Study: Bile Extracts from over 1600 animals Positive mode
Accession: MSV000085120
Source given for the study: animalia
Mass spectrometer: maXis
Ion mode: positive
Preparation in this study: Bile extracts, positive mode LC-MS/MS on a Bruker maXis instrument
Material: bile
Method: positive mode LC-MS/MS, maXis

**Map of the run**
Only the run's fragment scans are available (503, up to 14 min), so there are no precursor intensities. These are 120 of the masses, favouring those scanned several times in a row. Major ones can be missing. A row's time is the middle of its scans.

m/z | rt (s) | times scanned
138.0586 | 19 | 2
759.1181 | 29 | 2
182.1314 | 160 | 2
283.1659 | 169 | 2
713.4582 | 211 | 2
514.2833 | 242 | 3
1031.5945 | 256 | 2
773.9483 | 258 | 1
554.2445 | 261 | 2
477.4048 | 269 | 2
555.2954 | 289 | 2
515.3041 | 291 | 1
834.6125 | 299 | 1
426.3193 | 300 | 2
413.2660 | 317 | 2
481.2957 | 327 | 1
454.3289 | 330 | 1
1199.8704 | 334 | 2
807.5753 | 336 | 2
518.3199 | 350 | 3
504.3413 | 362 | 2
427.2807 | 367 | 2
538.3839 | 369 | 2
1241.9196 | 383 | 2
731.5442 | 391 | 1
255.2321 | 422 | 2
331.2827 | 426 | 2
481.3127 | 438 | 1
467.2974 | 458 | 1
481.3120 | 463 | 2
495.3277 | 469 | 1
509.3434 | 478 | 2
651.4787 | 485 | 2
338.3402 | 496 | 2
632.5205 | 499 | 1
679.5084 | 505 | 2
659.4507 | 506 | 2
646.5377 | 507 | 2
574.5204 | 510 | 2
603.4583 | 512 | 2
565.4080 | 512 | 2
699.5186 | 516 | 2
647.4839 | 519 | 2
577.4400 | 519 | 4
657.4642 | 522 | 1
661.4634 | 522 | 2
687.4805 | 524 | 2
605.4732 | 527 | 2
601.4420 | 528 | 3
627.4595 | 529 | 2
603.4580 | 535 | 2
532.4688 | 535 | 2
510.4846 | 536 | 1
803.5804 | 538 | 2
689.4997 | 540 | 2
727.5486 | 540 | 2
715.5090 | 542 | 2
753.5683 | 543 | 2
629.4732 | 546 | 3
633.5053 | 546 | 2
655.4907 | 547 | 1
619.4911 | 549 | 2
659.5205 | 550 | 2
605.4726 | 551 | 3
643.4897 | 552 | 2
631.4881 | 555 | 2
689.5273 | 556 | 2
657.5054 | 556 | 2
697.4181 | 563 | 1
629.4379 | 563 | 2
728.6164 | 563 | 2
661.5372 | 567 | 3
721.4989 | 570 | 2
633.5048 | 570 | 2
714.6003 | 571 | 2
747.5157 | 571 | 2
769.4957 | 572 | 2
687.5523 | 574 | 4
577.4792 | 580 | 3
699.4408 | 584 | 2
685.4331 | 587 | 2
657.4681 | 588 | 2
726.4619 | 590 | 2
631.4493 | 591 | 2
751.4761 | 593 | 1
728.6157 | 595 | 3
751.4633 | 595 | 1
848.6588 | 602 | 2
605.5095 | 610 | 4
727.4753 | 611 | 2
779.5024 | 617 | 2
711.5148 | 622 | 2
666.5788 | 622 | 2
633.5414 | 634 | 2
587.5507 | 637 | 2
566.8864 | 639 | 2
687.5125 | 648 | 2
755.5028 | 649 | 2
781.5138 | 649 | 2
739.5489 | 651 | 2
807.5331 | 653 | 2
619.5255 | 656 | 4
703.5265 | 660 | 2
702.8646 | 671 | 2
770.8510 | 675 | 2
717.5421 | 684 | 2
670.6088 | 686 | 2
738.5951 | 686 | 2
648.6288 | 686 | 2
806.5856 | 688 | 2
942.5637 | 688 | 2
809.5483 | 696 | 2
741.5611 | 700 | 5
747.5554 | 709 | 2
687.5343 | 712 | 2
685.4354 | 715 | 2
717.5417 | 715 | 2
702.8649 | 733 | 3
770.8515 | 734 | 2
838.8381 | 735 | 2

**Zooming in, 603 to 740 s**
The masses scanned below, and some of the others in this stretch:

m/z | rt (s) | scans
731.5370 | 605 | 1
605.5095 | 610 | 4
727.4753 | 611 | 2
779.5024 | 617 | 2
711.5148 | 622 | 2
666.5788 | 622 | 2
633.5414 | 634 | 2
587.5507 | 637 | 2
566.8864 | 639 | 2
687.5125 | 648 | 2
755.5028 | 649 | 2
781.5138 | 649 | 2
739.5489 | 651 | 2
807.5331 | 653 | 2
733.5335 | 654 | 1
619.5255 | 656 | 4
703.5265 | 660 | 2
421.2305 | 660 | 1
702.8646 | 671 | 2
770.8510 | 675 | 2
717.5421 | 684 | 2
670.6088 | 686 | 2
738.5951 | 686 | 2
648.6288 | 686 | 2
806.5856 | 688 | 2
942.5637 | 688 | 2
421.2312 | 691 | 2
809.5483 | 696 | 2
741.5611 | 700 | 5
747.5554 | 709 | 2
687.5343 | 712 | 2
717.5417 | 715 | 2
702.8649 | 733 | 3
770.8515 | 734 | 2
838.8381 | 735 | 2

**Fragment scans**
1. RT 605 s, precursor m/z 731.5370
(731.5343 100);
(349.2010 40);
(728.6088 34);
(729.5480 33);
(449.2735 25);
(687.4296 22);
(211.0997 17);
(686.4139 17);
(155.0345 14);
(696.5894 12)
No confident formula. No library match.

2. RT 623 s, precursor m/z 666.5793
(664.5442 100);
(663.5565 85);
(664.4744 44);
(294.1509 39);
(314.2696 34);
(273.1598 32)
Reads as inorganic or metal-containing ion. A better scan would help confirm this.

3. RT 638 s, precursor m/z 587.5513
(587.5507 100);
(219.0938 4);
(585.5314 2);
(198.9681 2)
Reads as inorganic or metal-containing ion. A better scan would help confirm this.

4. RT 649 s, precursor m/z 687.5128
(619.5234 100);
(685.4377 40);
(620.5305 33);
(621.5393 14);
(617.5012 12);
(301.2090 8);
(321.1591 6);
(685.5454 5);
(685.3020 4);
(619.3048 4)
Reads as inorganic or metal-containing ion.

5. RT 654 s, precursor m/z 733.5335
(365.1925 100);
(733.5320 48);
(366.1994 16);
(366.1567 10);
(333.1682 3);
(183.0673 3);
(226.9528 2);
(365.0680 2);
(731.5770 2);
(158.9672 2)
Formula candidates: C40H74N2NaO8+ 0.09. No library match.

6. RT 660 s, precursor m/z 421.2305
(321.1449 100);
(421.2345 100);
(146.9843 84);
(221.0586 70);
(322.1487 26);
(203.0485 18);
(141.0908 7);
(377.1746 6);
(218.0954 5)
Ion C18H39NaO7P+, likely [M+Na]+ of C18H39O7P; structure open.
Peaks: m/z 421.2345 C18H39NaO7P+ precursor | m/z 321.1449 C12H27NaO6P+ loss of C6H12O | m/z 146.9843 C4H4O4P+ | m/z 141.0908 C8H13O2+
Candidates for C18H39O7P [M+Na]+, with the chance of each: Tri(butoxyethyl)phosphate, CCCCOCCOP(=O)(OCCOCCCC)OCCOCCCC, p=0.17 | none of these, p=0.83

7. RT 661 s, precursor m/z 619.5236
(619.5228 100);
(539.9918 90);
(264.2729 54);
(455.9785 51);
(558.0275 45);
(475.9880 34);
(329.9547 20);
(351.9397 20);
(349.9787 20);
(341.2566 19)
Ion formula probably C39H71O5+. This ion alone may not settle the call. Some main peaks are unassigned, so the spectrum may be mixed.

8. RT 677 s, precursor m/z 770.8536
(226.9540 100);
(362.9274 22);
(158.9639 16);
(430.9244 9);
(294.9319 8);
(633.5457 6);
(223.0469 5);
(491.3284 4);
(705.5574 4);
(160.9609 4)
Reads as salt cluster ion.

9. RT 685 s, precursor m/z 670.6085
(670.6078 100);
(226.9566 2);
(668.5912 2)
Reads as inorganic or metal-containing ion. A better scan would help confirm this.

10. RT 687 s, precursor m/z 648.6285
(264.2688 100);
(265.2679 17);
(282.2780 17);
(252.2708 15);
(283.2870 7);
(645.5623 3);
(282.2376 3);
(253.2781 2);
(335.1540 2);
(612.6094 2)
Cer 18:1;O2/24:1, C42H81NO3, [M+H]+; ceramide by its class-specific fragments.
Peaks: m/z 282.2780 C18H36NO+ | m/z 264.2688 C18H34N+ | m/z 252.2708 C17H34N+

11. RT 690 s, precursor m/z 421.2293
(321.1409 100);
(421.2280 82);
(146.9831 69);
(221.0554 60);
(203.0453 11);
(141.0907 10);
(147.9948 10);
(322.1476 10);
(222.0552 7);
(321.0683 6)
Ion C18H39NaO7P+, likely [M+Na]+ of C18H39O7P; structure open. Class: Organic phosphoric acids and derivatives.
Peaks: m/z 421.2280 C18H39NaO7P+ precursor | m/z 321.1409 C12H27NaO6P+ loss of C6H12O | m/z 141.0907 C8H13O2+
Candidates for C18H39O7P [M+Na]+, with the chance of each: Tri(butoxyethyl)phosphate, CCCCOCCOP(=O)(OCCOCCCC)OCCOCCCC, p=0.17 | none of these, p=0.83

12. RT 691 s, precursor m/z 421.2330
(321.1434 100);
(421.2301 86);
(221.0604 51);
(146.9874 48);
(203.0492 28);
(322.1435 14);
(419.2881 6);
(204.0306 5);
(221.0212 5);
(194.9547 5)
Ion formula probably C18H39NaO7P+. A better scan would help confirm this.

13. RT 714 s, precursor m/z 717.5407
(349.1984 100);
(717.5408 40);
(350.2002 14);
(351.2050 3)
Ion C45H74NaO5+, likely [M+Na]+ of C45H74O5; structure open. Class: Steroids and steroid derivatives.
Candidates for C45H74O5 [M+Na]+, with the chance of each: CCCCCC(O)C=CC1C(O)CC(O)C1CC=CCC(=O)OC1CCC2(C)C(=CCC3C2CCC2(C)C(C(C)CCCC(C)C)CCC32)C1, p=0.45 | none of these, p=0.55

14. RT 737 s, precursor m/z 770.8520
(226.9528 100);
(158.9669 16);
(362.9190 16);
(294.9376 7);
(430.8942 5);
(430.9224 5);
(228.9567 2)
Reads as salt cluster ion.

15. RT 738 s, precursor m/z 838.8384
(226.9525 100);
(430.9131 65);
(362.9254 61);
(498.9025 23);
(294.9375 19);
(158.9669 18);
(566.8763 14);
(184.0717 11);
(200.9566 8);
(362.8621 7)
Reads as salt cluster ion.

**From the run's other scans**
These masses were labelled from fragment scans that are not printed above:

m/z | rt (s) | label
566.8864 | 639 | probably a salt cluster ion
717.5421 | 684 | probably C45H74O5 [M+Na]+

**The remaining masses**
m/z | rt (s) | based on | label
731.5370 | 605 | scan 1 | no label
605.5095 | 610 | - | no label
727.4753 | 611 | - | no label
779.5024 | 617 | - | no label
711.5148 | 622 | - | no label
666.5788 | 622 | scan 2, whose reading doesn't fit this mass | no label
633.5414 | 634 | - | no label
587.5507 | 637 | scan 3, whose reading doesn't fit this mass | no label
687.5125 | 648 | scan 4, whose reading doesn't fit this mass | no label
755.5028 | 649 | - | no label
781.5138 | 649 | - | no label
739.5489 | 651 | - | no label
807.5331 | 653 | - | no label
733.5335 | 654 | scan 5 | no label
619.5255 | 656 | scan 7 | tentatively C39H71O5+ (the spectrum may be mixed)
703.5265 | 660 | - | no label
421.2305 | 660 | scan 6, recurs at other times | probably C18H39O7P [M+Na]+ (perhaps background, or a peak's tail)
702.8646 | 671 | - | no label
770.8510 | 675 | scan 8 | probably a salt cluster ion
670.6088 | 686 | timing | probably [M+Na]+ of the molecule that gives 648.6288 (Cer 18:1;O2/24:1)
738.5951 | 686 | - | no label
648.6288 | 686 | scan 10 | Cer 18:1;O2/24:1, C42H81NO3 [M+H]+
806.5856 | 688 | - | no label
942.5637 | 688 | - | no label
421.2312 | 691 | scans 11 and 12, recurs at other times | probably C18H39O7P [M+Na]+ (perhaps background, or a peak's tail)
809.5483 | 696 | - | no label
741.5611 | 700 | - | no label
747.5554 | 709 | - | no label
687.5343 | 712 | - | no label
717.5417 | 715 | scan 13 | probably C45H74O5 [M+Na]+
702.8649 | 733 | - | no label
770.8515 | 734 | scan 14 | probably a salt cluster ion
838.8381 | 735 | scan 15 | probably a salt cluster ion

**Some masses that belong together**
- At 686 s, 2 masses probably come from one molecule, Cer 18:1;O2/24:1 (C42H81NO3): 648.6288 [M+H]+ and 670.6088 [M+Na]+.